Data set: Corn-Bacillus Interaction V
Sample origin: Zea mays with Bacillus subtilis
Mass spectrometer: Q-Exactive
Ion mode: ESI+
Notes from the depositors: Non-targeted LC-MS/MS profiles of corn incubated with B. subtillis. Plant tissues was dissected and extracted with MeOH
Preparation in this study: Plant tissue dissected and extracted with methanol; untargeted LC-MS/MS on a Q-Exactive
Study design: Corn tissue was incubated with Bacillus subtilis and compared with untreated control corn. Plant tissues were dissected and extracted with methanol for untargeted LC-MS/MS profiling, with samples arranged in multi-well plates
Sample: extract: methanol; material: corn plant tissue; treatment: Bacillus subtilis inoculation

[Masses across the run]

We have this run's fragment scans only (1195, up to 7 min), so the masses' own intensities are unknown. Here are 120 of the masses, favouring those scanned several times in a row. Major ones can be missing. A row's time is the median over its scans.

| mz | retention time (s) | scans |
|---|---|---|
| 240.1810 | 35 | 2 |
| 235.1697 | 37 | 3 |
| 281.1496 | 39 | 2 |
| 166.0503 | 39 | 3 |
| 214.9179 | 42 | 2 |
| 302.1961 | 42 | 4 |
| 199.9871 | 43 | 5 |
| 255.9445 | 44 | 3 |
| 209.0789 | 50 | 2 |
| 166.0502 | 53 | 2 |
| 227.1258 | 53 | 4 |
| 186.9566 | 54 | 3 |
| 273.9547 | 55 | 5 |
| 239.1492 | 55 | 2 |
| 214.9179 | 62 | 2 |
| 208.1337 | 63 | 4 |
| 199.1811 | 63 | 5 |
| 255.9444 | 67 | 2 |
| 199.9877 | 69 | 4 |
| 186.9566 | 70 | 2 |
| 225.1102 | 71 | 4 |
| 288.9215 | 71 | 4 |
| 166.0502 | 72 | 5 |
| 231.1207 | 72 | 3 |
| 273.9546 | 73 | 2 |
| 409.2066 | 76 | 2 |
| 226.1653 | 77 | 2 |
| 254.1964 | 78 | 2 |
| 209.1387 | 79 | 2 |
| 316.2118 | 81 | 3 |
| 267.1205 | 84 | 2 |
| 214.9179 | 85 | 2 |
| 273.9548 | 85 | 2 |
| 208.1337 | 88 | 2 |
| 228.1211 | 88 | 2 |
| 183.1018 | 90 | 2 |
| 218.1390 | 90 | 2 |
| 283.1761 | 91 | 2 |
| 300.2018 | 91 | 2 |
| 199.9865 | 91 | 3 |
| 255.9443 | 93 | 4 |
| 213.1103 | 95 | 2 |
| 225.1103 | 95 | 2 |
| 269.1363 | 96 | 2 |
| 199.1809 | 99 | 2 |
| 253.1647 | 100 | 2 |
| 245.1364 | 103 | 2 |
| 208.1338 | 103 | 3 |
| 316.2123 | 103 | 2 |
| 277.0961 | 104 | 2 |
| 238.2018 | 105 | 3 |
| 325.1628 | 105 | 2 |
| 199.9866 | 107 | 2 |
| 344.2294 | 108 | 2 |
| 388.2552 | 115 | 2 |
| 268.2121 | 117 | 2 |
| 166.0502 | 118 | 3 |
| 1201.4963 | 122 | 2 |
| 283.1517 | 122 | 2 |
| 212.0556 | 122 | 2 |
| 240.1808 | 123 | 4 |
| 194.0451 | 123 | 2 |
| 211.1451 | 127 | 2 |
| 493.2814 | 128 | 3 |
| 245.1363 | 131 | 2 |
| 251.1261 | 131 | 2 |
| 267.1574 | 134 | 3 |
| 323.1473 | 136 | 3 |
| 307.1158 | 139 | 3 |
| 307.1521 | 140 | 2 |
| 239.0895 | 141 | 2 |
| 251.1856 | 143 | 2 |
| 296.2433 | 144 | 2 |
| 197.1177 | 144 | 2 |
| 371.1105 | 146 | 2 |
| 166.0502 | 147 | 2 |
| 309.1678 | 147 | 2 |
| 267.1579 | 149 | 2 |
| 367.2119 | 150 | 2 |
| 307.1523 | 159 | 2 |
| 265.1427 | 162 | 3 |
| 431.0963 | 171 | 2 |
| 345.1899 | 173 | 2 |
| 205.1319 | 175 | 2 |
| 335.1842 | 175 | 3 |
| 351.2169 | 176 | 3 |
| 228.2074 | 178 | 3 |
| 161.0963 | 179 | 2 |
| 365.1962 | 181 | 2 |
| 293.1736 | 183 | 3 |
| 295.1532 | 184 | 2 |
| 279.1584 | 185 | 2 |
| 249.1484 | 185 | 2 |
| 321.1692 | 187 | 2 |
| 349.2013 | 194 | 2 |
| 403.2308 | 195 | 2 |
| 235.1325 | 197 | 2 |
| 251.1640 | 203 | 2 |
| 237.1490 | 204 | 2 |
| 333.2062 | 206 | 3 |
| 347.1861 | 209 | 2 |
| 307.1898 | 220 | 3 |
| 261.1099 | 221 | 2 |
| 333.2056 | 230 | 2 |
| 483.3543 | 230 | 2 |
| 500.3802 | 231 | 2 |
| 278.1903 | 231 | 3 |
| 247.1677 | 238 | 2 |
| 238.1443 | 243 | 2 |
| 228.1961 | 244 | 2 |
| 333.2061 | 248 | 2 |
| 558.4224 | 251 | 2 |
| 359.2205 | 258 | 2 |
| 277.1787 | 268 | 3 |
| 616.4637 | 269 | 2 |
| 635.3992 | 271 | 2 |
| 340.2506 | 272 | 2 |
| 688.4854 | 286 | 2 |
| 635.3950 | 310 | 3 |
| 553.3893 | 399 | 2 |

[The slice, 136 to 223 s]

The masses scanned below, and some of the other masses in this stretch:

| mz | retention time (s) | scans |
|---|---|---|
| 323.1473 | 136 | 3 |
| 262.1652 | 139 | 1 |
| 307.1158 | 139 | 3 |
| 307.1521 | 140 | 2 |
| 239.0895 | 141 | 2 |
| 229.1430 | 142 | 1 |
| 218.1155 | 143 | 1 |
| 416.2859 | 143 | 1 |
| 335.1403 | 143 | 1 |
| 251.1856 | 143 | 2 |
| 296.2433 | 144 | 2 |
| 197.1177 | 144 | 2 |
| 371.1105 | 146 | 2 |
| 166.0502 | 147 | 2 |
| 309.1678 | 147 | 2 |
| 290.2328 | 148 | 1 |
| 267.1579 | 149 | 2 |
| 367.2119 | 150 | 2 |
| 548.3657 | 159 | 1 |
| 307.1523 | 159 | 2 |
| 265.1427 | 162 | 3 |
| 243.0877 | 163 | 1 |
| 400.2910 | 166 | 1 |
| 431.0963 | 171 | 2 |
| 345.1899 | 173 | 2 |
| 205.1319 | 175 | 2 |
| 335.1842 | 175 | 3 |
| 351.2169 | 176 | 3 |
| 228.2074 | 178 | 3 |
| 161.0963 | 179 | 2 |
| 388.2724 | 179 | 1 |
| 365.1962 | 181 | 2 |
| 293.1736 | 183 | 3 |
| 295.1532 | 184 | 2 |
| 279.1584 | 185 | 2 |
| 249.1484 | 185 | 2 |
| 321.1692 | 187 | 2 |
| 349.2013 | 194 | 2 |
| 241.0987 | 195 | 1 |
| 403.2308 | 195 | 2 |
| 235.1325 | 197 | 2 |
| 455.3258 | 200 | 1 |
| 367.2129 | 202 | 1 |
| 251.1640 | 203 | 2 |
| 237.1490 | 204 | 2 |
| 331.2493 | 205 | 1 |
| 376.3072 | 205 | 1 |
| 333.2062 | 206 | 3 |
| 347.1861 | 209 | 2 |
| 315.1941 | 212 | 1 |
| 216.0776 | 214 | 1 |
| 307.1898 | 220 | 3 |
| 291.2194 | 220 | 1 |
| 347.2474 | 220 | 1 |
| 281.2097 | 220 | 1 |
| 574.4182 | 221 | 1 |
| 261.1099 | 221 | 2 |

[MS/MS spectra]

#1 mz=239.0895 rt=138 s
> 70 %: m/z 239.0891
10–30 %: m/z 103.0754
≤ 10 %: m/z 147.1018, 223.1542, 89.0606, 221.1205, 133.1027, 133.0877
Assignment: [M+Na]+ of C10H16O5; best candidate, uncertain: Lactone G (AA-DEG), O=C1CCCCC(=O)OCCOCCO1. Another ion of the same compound would help confirm this. Confidence 0.58.
Peaks:
- m/z 89.0606 C4H9O2+
- m/z 103.0754 C5H11O2+
- m/z 147.1018 C7H15O3+ (loss of C3HNaO2)
- m/z 239.0891 C10H16NaO5+ (precursor)

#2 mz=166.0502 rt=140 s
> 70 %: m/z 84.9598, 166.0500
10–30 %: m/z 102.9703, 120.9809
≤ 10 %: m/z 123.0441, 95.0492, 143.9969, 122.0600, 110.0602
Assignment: Composition C8H8NO3+; not identified further. Possibly formed in the source. Much of the strong signal is not assigned to this ion.

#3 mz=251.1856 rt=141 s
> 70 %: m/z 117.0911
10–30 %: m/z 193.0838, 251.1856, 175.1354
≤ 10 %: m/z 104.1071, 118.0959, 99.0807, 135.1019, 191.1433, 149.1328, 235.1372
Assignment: Best ion formula, uncertain: C12H27O5+. This scan alone may not settle the call. Confidence 0.79.
Chance of each structure for C12H26O5 [M+H]+:
- 11% Tetrapropylene glycol, CC(O)COC(C)COC(C)COC(C)CO
- 4% 2,2'-(Oxydimethanediyl)bis(2-ethylpropane-1,3-diol), CCC(CO)(CO)COCC(CC)(CO)CO
- 4% 3,6,9,12,15-Pentaoxaheptadecane, CCOCCOCCOCCOCCOCC
- 81% not listed
Peaks:
- m/z 99.0807 C6H11O+
- m/z 117.0911 C6H13O2+
- m/z 135.1019 C6H15O3+
- m/z 149.1328 C11H17+
- m/z 251.1856 C12H27O5+ (precursor)

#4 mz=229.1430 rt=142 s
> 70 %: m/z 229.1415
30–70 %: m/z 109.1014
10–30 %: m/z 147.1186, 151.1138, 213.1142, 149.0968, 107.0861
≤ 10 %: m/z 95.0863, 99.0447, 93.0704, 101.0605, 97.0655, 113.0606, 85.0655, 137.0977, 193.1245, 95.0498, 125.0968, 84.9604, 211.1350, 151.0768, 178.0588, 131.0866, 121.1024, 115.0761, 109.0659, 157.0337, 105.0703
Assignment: Fragments with one fitting formula: 125.0968 C8H13O+, 115.0761 C6H11O2+, 109.1014 C8H13+, 107.0861 C8H11+, 99.0447 C5H7O2+, 97.0655 C6H9O+, 95.0498 C6H7O+, 93.0704 C7H9+, 85.0655 C5H9O+. No formula scored well. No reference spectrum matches.

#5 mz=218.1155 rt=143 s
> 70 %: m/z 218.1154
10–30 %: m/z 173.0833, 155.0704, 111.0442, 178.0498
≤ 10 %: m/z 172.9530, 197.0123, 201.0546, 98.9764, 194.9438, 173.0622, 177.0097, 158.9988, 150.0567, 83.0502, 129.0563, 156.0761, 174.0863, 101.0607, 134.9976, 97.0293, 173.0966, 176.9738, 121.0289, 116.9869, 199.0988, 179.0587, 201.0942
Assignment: Composition C11H17NNaO2+; not identified further. Another ion of the same compound would help confirm this.

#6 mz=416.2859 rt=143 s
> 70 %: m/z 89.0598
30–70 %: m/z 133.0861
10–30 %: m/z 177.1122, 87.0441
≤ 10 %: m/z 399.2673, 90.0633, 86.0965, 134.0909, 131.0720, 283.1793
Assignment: Likely formula C18H38O9 ([M+NH4]+, ion C18H42NO9+). Confidence 0.80. Class: Organooxygen compounds.
Chance of each structure for C18H38O9 [M+NH4]+:
- 41% 3,6,9,12,15,18,21,24-octaoxahexacosan-1-ol, CCOCCOCCOCCOCCOCCOCCOCCOCCO
- 59% not listed
Peaks:
- m/z 87.0441 C4H7O2+
- m/z 89.0598 C4H9O2+
- m/z 133.0861 C6H13O3+
- m/z 177.1122 C8H17O4+

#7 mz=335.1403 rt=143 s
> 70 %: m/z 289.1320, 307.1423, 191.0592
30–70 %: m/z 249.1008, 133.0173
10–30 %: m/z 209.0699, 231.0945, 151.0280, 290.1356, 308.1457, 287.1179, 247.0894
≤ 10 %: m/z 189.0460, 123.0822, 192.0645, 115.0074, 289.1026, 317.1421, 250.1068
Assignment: Probably not a sample metabolite as such: calcium adduct ion, CaC17H24N2ONa+. Confidence 0.54.

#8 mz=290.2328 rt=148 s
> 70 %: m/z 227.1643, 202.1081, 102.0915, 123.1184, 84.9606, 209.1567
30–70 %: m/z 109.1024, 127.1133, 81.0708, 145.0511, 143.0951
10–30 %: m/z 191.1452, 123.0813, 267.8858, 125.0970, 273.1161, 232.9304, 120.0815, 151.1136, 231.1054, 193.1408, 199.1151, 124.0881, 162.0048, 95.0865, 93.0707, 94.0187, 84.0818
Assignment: Fragments with one fitting formula: 102.0915 C5H12NO+. No formula scored well. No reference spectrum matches.

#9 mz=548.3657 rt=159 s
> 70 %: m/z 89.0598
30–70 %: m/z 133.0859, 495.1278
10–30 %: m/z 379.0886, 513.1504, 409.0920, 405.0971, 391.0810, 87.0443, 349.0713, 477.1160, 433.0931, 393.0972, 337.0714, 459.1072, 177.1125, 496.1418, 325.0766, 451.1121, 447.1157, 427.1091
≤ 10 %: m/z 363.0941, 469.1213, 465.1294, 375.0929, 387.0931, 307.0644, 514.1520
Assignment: Composition C24H54NO12+; not identified further. This scan alone may not settle the call. Much of the strong signal is not assigned to this ion.

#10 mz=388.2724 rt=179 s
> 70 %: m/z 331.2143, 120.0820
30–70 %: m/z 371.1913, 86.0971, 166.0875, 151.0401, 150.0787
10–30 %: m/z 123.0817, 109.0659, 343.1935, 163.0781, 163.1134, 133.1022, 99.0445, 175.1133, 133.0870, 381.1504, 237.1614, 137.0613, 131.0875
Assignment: Fragments with one fitting formula: 99.0445 C5H7O2+, 86.0971 C5H12N+. No formula scored well. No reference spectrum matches.

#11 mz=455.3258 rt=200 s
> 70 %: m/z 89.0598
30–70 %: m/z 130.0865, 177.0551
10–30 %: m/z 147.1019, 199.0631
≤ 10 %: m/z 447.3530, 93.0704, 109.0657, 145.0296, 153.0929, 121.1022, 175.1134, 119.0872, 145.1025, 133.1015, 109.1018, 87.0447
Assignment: Fragments with one fitting formula: 147.1019 C7H15O3+, 130.0865 C6H12NO2+, 93.0704 C7H9+, 89.0598 C4H9O2+. No formula scored well. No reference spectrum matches.

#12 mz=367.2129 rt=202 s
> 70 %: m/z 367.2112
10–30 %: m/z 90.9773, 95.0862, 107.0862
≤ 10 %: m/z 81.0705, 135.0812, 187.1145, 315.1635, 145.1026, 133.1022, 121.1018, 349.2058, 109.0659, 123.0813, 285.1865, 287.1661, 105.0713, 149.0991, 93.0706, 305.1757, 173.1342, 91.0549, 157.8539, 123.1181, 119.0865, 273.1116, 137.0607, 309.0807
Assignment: Best ion formula, uncertain: C20H31O6+.

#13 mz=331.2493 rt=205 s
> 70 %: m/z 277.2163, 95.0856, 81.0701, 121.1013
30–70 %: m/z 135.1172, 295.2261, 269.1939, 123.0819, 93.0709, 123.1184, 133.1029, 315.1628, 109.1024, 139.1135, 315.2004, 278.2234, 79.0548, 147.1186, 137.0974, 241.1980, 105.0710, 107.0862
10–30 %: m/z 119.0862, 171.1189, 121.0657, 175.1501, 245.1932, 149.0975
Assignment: Likely formula C18H34O5 ([M+H]+, ion C18H35O5+).

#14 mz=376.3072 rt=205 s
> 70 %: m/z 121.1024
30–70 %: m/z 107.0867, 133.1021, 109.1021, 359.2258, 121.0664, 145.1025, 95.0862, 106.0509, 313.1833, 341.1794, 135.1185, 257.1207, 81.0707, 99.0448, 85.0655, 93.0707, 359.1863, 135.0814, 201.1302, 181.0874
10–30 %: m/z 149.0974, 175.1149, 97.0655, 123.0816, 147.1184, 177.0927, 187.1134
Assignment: Best ion formula, uncertain: C20H42NO5+.

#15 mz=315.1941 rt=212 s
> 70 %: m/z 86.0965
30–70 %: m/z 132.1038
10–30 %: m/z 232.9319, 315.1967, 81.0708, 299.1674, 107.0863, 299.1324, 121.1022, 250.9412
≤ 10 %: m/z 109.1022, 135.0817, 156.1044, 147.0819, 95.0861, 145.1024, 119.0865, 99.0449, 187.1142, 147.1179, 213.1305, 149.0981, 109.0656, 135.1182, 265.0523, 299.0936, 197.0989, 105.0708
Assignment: Fragments with one fitting formula: 107.0863 C8H11+, 95.0861 C7H11+, 86.0965 C5H12N+. No formula scored well. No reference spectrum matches.

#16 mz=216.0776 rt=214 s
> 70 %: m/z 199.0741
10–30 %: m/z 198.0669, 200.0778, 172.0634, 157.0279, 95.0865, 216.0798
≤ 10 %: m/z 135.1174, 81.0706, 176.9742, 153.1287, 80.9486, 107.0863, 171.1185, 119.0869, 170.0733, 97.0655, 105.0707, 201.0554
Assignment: Likely formula C11H9N3O2 ([M+H]+, ion C11H10N3O2+). Confidence 0.72.
Peaks:
- m/z 105.0707 C8H9+
- m/z 172.0634 C10H8N2O+•
- m/z 198.0669 C11H8N3O+ (loss of H2O)
- m/z 199.0741 C11H9N3O+•

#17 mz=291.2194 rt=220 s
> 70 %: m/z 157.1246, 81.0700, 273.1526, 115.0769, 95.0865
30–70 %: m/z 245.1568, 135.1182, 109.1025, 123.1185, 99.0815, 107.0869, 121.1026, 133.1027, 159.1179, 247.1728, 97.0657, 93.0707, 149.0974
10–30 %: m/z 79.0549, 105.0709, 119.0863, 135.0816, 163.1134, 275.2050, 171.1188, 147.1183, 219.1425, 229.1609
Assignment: Fragments with one fitting formula: 81.0700 C6H9+, 79.0549 C6H7+. No formula scored well. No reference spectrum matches.

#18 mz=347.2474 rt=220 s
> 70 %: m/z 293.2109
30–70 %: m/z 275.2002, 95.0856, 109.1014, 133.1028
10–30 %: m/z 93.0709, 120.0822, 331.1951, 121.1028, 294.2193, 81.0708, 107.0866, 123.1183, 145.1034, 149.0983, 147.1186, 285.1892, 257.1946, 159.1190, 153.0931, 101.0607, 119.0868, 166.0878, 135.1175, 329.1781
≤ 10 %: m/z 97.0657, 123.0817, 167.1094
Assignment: Fragments with one fitting formula: 135.1175 C10H15+, 109.1014 C8H13+, 95.0856 C7H11+. No formula scored well. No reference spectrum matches.

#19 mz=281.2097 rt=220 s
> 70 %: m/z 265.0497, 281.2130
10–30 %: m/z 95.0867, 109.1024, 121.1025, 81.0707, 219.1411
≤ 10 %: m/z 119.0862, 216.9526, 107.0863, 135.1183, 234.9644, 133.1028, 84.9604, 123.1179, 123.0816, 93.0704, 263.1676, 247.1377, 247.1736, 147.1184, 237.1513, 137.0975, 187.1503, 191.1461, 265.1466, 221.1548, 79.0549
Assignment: Fragments with one fitting formula: 93.0704 C7H9+. No formula scored well. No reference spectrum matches.

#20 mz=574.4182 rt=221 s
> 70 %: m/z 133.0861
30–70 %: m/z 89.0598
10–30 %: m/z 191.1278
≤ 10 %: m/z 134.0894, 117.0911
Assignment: Likely formula C27H56O11 ([M+NH4]+, ion C27H60NO11+). Confidence 0.89.
Chance of each structure for C27H56O11 [M+NH4]+:
- 14% CC(CO)OCC(C)OCC(C)OCC(C)OCC(C)OCC(C)OCC(C)OCCOCCOCCO (in silico)
- 86% not listed
Peaks:
- m/z 89.0598 C4H9O2+
- m/z 117.0911 C6H13O2+
- m/z 133.0861 C6H13O3+
- m/z 191.1278 C9H19O4+

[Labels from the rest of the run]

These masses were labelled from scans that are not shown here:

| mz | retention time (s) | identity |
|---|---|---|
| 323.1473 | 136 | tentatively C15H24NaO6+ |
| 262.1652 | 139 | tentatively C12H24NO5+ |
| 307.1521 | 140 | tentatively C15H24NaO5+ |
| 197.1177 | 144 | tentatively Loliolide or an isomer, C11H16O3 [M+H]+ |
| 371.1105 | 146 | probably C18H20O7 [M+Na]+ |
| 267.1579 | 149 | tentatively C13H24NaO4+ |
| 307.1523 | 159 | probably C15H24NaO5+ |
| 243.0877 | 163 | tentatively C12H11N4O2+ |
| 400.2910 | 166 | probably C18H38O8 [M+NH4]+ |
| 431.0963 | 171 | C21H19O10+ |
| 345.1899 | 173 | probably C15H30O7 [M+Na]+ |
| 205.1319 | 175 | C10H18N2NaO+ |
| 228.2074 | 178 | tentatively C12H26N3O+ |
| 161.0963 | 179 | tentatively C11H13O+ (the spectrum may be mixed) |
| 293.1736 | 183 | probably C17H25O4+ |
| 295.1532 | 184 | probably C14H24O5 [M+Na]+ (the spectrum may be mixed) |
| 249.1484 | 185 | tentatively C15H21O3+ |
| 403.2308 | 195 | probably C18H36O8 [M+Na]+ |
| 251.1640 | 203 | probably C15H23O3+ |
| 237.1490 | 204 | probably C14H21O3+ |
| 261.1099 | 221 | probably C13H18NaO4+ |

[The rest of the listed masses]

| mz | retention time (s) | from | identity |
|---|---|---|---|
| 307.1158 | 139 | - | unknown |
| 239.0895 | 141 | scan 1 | tentatively Lactone G (AA-DEG), C10H16O5 [M+Na]+, usually a lab contaminant |
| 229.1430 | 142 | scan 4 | unknown |
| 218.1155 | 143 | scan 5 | probably C11H17NNaO2+ |
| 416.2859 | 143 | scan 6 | probably C18H38O9 [M+NH4]+, in a PEG-type series, so probably a contaminant |
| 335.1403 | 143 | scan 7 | probably a calcium adduct ion |
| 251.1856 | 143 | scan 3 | tentatively C12H27O5+ |
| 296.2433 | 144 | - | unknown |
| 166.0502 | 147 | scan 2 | probably C8H8NO3+ (the spectrum may be mixed) |
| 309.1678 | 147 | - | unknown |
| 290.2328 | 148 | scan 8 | unknown |
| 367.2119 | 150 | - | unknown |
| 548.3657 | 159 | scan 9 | probably C24H54NO12+ (the spectrum may be mixed), in a PEG-type series, so probably a contaminant |
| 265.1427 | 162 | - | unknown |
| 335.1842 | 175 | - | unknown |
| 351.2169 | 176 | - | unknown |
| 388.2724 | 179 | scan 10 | unknown |
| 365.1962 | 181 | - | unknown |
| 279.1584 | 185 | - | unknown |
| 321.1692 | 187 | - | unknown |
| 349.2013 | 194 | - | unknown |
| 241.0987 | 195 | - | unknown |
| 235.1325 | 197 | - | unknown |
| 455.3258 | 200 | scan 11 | unknown |
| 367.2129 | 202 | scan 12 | tentatively C20H31O6+ |
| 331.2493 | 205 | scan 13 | probably C18H34O5 [M+H]+ |
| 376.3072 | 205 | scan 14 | tentatively C20H42NO5+ |
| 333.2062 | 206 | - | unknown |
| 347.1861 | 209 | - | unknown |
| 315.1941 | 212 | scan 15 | unknown |
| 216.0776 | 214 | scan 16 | probably C11H9N3O2 [M+H]+ |
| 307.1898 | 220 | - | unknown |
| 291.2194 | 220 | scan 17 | unknown |
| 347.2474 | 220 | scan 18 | unknown |
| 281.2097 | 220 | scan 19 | unknown |
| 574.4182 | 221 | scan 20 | probably C27H56O11 [M+NH4]+, in a PEG-type series, so probably a contaminant |